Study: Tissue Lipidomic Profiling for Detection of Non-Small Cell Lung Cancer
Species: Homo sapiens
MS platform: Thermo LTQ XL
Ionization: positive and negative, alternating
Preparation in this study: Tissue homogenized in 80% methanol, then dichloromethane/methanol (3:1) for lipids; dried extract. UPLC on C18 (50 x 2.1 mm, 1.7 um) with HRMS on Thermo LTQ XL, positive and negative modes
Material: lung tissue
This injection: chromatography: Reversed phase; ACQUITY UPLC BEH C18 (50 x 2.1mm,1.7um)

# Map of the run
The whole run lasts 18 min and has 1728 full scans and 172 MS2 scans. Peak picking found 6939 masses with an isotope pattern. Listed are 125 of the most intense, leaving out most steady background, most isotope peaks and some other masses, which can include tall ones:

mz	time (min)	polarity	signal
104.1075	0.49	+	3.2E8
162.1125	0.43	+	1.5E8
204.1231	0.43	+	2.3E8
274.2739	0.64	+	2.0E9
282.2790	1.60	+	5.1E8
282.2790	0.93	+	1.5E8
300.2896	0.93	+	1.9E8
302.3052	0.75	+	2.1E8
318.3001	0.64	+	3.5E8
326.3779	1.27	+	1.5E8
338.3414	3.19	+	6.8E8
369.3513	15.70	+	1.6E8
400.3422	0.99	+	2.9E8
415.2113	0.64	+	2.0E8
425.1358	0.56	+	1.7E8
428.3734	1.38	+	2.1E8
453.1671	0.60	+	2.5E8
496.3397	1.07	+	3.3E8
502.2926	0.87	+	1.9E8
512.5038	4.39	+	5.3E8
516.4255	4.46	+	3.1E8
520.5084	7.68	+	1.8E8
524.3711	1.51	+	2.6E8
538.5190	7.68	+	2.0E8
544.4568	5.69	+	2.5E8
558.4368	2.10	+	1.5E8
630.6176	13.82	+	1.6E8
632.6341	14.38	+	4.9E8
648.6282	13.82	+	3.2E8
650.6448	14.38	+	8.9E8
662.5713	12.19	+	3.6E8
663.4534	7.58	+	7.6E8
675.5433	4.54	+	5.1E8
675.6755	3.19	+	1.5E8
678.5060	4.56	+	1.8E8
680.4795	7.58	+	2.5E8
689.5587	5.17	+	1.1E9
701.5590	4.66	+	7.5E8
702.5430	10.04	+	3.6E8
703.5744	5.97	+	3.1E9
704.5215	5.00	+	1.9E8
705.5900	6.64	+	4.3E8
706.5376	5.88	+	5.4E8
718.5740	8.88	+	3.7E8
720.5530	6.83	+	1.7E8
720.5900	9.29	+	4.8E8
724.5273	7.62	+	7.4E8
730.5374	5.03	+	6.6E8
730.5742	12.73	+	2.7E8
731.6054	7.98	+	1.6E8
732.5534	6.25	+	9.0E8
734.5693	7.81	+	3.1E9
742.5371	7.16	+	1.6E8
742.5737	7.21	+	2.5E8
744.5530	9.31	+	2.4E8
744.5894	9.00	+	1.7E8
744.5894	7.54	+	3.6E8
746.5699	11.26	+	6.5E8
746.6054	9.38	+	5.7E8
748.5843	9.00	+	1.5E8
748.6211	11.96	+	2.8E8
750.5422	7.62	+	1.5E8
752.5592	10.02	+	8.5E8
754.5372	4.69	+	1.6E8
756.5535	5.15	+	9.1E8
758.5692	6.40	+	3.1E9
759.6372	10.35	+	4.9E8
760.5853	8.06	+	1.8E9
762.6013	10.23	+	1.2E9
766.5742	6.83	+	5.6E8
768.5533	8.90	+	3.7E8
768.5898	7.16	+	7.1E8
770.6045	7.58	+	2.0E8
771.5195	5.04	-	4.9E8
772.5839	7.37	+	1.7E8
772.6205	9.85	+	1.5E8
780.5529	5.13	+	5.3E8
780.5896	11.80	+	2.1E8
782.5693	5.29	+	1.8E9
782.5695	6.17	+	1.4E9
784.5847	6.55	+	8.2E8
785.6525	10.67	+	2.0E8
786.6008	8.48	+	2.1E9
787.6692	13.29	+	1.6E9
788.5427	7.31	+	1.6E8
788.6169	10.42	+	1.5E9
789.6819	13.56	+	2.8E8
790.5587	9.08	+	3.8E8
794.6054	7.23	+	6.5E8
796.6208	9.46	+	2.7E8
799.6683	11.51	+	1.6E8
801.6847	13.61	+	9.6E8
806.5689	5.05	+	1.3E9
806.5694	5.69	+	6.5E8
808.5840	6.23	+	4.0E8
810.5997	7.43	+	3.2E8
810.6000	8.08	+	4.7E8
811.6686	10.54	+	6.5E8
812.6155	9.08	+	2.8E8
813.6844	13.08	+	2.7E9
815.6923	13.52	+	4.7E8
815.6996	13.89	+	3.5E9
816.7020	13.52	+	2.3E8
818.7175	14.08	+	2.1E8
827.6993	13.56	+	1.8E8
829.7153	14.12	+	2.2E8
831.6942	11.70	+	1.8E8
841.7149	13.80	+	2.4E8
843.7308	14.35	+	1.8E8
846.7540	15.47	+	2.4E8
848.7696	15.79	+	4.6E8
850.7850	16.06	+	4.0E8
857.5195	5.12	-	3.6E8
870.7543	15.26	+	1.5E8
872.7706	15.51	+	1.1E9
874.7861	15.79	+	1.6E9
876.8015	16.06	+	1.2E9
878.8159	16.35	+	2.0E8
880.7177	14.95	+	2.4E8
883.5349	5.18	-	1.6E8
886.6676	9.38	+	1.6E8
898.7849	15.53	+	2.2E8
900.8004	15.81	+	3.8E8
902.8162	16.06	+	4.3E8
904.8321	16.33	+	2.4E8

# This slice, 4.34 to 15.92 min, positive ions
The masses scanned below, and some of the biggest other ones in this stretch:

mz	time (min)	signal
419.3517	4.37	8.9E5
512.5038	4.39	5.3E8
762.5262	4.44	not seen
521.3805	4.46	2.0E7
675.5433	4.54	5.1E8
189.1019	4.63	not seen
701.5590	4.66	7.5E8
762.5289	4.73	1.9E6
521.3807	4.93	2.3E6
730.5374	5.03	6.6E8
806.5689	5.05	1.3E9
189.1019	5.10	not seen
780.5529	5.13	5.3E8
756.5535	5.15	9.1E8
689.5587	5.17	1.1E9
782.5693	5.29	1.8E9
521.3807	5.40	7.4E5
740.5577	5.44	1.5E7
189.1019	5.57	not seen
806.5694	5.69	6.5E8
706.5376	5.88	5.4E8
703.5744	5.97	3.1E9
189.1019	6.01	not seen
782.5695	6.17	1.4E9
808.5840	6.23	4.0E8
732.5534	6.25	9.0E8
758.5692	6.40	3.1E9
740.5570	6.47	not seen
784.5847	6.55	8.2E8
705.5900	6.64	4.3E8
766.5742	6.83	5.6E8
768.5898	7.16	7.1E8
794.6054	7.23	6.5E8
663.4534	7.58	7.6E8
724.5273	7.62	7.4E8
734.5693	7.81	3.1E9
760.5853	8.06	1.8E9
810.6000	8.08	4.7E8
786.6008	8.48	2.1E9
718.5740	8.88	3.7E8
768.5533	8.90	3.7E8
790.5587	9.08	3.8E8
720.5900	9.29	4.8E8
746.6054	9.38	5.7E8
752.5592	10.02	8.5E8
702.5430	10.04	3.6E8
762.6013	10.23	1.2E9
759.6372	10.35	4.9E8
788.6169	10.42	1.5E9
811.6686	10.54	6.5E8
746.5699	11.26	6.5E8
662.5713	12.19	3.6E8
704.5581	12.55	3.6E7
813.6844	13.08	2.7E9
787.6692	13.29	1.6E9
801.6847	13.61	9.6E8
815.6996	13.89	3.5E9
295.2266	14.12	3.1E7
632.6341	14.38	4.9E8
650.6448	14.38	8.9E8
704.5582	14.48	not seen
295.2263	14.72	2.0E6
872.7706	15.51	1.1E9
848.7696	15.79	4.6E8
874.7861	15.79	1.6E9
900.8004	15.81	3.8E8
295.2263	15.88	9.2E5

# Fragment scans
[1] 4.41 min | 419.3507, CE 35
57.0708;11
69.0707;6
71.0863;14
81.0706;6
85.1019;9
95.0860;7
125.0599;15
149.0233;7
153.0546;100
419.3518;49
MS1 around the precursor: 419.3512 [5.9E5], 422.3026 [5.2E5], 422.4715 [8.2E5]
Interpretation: Tentative composition C27H47O3+.

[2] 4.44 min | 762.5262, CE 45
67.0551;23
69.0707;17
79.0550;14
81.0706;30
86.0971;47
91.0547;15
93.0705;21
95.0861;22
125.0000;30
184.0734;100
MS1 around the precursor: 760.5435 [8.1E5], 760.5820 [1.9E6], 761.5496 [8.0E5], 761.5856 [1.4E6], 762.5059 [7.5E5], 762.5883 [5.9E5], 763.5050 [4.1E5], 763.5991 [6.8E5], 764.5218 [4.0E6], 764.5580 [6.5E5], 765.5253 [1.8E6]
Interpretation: Assigned product ions: 184.0734 C5H15NO4P+, 86.0971 C5H12N+. Tentative composition C40H77NO10P+. Class: Glycerophospholipids.

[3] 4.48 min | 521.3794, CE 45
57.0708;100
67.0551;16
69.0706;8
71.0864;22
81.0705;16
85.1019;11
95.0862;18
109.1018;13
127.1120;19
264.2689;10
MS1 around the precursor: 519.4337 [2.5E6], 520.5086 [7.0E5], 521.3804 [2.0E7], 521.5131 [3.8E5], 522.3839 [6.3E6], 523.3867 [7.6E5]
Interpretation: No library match. Formula: undetermined. By mass alone: 127.1120 C8H15O+, 109.1018 C8H13+, 81.0705 C6H9+.

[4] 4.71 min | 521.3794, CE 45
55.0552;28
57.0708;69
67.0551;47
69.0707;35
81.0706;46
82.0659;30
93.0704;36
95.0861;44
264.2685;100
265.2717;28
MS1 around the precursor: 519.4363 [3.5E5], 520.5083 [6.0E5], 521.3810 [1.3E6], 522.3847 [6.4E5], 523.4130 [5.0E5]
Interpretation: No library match. Formula: undetermined. By mass alone: 95.0861 C7H11+, 93.0704 C7H9+.

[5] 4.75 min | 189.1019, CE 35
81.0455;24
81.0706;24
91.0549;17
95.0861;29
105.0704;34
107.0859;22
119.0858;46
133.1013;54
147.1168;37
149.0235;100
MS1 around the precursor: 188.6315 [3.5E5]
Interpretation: Tentative composition C11H13N2O+. This spectrum alone may not be enough to confirm it.

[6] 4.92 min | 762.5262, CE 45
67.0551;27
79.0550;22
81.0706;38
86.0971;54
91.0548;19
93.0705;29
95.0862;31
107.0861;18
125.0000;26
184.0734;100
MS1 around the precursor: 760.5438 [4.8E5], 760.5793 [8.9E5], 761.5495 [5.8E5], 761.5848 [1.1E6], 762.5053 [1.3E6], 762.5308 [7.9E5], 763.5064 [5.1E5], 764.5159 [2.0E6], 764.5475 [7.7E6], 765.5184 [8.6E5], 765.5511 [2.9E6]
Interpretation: Assigned product ions: 184.0734 C5H15NO4P+, 95.0862 C7H11+, 86.0971 C5H12N+, 81.0706 C6H9+. Tentative composition C40H77NO10P+. Class: Glycerophospholipids. The spectrum may be mixed.

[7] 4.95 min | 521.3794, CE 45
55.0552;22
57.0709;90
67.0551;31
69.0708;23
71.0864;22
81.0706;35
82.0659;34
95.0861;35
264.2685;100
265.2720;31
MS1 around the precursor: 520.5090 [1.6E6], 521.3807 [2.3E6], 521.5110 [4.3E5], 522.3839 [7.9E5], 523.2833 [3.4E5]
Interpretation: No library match. Formula: undetermined. By mass alone: 95.0861 C7H11+.

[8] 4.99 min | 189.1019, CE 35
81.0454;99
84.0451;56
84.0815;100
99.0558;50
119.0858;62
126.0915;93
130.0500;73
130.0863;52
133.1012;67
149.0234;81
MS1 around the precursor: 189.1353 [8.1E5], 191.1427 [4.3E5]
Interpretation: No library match. Formula: undetermined. By mass alone: 133.1012 C10H13+, 126.0915 C7H12NO+, 119.0858 C9H11+, 99.0558 C4H7N2O+.

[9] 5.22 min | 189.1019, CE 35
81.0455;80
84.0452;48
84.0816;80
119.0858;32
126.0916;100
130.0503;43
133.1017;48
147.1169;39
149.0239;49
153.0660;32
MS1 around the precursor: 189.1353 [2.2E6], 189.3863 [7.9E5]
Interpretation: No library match. Formula: undetermined. By mass alone: 133.1017 C10H13+, 130.0503 C5H8NO3+, 126.0916 C7H12NO+, 119.0858 C9H11+.

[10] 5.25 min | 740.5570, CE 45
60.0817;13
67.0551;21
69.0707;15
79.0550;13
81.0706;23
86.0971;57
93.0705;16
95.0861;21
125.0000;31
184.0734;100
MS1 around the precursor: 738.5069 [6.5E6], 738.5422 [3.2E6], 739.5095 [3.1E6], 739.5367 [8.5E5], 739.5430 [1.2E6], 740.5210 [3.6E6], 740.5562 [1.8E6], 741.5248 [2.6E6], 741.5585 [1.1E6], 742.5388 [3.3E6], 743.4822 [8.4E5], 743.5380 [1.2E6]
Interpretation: Peaks explained: 184.0734 C5H15NO4P+, 125.0000 C2H6O4P+, 86.0971 C5H12N+, 81.0706 C6H9+. C42H79NO7P+; most likely C42H78NO7P as [M+H]+. No structure assigned. The spectrum may be mixed.

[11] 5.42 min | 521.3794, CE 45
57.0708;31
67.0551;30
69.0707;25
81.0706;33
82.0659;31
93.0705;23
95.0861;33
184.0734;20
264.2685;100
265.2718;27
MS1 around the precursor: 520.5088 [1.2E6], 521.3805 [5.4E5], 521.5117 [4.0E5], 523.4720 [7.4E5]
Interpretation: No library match. Formula: undetermined. By mass alone: 95.0861 C7H11+, 93.0705 C7H9+.

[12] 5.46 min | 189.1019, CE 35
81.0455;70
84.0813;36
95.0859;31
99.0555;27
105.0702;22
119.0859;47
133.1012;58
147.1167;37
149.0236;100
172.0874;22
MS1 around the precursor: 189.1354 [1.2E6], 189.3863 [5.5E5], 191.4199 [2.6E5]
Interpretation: Tentative composition C11H13N2O+. This spectrum alone may not be enough to confirm it.

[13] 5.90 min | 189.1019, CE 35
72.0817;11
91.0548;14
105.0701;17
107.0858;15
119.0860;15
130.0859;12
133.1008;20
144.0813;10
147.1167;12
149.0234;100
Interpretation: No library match. Formula: undetermined. Mass differences fit CH3NO to 144.0813. By mass alone: 133.1008 C10H13+, 119.0860 C9H11+, 107.0858 C8H11+, 105.0701 C8H9+, 91.0548 C7H7+.

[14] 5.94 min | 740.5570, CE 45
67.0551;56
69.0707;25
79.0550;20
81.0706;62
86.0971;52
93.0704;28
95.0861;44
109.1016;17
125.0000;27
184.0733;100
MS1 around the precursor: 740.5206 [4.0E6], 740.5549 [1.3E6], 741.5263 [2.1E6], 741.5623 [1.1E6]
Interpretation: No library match. Formula: undetermined. By mass alone: 109.1016 C8H13+, 95.0861 C7H11+, 93.0704 C7H9+. The spectrum may be mixed.

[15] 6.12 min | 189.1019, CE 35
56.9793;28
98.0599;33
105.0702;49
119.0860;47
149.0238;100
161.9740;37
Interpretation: Fragment formulas: 119.0860 C9H11+, 105.0702 C8H9+, 98.0599 C5H8NO+. Tentative composition C11H13N2O+.

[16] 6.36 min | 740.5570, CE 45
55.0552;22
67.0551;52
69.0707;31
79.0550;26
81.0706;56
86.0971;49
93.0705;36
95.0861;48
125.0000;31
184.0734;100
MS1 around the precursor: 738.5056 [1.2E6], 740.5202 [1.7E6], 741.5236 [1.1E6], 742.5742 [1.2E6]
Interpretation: Assigned product ions: 184.0734 C5H15NO4P+, 95.0861 C7H11+, 93.0705 C7H9+, 86.0971 C5H12N+, 81.0706 C6H9+, 67.0551 C5H7+. [M+H]+ of PC O-34:4, C42H78NO7P (rule-based lipid annotation). Only the total of carbons and double bonds is known.

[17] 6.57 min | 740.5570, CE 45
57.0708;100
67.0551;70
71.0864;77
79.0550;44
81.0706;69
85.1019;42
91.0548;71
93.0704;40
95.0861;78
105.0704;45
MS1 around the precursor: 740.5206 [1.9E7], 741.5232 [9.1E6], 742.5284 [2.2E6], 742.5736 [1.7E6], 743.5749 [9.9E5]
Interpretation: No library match. Formula: undetermined. By mass alone: 105.0704 C8H9+, 95.0861 C7H11+, 93.0704 C7H9+, 91.0548 C7H7+. Commonly read as 91.0548 (benzyl or tropylium), though other structures fit.

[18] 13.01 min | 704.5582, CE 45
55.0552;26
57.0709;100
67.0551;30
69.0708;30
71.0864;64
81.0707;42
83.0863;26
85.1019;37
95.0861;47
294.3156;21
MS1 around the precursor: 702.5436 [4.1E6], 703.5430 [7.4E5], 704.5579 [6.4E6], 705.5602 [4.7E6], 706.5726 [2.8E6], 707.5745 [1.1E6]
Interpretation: Assigned product ions: 95.0861 C7H11+, 71.0864 C5H11+. The ion is C39H79NO7P+.

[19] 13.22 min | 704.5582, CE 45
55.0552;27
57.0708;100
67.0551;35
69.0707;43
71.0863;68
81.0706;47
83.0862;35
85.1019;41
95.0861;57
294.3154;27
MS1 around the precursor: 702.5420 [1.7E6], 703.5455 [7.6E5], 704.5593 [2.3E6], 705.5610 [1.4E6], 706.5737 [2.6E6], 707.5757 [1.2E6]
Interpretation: Fragment formulas: 95.0861 C7H11+, 81.0706 C6H9+, 71.0863 C5H11+, 69.0707 C5H9+. The ion is C39H79NO7P+.

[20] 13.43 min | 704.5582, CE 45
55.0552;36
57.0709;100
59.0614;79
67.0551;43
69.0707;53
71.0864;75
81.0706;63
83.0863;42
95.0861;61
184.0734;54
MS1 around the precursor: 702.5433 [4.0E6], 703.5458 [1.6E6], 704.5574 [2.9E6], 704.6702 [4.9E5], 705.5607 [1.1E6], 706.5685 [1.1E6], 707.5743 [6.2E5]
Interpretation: ether phosphatidylcholine; PC O-31:1; C39H78NO7P; [M+H]+. Only the total of carbons and double bonds is known.

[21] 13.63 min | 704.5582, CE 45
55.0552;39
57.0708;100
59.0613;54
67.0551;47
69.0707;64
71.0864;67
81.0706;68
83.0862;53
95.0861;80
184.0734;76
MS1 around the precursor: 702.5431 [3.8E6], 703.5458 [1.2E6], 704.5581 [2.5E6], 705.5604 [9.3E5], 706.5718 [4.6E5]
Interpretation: Assigned product ions: 184.0734 C5H15NO4P+, 95.0861 C7H11+. ether phosphatidylcholine; PC O-31:1; C39H78NO7P; [M+H]+. Sum composition; the individual chains are not resolved.

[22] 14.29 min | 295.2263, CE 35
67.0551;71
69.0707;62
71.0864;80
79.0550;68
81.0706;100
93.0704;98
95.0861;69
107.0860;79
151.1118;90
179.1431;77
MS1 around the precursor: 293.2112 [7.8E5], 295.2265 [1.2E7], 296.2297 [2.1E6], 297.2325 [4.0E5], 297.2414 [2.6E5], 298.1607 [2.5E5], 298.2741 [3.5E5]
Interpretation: Fragment formulas: 151.1118 C10H15O+, 93.0704 C7H9+, 81.0706 C6H9+, 71.0864 C5H11+. The ion is C18H31O3+.

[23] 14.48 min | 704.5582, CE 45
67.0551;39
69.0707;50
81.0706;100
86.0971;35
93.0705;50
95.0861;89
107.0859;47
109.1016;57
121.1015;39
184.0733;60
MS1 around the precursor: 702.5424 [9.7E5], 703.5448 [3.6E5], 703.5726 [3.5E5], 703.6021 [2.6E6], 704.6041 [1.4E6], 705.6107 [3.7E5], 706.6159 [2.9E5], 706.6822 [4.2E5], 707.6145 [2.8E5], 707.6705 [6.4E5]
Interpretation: Fragments: 184.0733 C5H15NO4P+, 95.0861 C7H11+, 81.0706 C6H9+. [M+H]+ of PC O-31:1, C39H78NO7P (rule-based lipid annotation). Sum composition; the individual chains are not resolved.

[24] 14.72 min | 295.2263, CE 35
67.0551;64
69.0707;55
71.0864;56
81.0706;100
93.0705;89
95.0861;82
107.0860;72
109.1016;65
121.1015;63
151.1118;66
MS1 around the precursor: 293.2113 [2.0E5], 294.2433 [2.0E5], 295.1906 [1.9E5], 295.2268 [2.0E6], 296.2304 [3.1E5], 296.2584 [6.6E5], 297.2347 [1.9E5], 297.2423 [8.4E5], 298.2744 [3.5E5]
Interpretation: Peaks explained: 95.0861 C7H11+, 93.0705 C7H9+, 81.0706 C6H9+. C18H31O3+; most likely C18H30O3 as [M+H]+. No structure assigned.

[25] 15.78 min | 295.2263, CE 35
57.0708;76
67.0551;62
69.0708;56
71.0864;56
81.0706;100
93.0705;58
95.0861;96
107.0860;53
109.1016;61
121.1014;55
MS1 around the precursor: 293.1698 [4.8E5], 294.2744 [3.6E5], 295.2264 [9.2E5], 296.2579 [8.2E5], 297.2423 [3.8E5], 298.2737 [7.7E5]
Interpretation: Fragments: 109.1016 C8H13+, 95.0861 C7H11+, 93.0705 C7H9+, 81.0706 C6H9+, 71.0864 C5H11+, 67.0551 C5H7+. C18H31O3+; most likely C18H30O3 as [M+H]+. No structure assigned. Class: Fatty Acyls.

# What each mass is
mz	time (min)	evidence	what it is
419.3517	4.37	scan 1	tentatively C27H47O3+
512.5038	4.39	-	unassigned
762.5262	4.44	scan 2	tentatively C40H77NO10P+ (not in the survey scan, so doubtful)
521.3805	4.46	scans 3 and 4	unassigned
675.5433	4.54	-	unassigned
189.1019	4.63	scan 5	tentatively C11H13N2O+ (not in the survey scan, so doubtful)
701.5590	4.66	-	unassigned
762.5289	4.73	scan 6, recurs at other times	tentatively C40H77NO10P+ (the spectrum may be mixed) (perhaps background, or a peak's tail)
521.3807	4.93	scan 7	unassigned
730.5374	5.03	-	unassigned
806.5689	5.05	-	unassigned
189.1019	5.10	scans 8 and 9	unassigned
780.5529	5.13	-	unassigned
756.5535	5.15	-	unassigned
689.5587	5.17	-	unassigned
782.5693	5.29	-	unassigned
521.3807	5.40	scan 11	unassigned
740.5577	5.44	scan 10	probably C42H78NO7P [M+H]+ (the spectrum may be mixed)
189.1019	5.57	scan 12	tentatively C11H13N2O+ (not in the survey scan, so doubtful)
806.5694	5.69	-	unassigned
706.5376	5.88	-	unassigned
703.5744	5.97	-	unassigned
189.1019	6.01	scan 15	tentatively C11H13N2O+ (not in the survey scan, so doubtful)
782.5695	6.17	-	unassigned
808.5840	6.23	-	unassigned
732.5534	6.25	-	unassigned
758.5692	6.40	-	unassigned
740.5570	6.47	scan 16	PC O-34:4, C42H78NO7P [M+H]+ (not in the survey scan, so doubtful)
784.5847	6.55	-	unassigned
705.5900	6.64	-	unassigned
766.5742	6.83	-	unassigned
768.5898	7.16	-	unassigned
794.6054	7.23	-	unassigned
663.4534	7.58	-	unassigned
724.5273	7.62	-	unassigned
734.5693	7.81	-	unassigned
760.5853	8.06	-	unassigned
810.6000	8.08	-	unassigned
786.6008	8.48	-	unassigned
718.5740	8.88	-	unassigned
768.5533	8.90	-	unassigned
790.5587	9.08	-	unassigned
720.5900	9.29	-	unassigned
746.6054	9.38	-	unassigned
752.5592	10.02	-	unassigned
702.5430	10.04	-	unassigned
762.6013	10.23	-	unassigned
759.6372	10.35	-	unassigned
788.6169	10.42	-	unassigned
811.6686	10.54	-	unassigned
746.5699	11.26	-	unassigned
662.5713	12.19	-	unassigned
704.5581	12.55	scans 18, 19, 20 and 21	PC O-31:1, C39H78NO7P [M+H]+
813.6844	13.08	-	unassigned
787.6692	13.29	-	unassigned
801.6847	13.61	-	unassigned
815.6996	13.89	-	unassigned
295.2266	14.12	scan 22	C18H31O3+
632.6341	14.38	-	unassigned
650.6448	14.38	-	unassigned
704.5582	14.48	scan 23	PC O-31:1, C39H78NO7P [M+H]+ (not in the survey scan, so doubtful)
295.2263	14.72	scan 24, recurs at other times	probably C18H30O3 [M+H]+ (perhaps background, or a peak's tail)
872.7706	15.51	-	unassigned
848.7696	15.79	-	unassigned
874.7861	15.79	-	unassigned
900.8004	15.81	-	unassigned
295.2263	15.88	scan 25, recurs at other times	probably C18H30O3 [M+H]+ (perhaps background, or a peak's tail)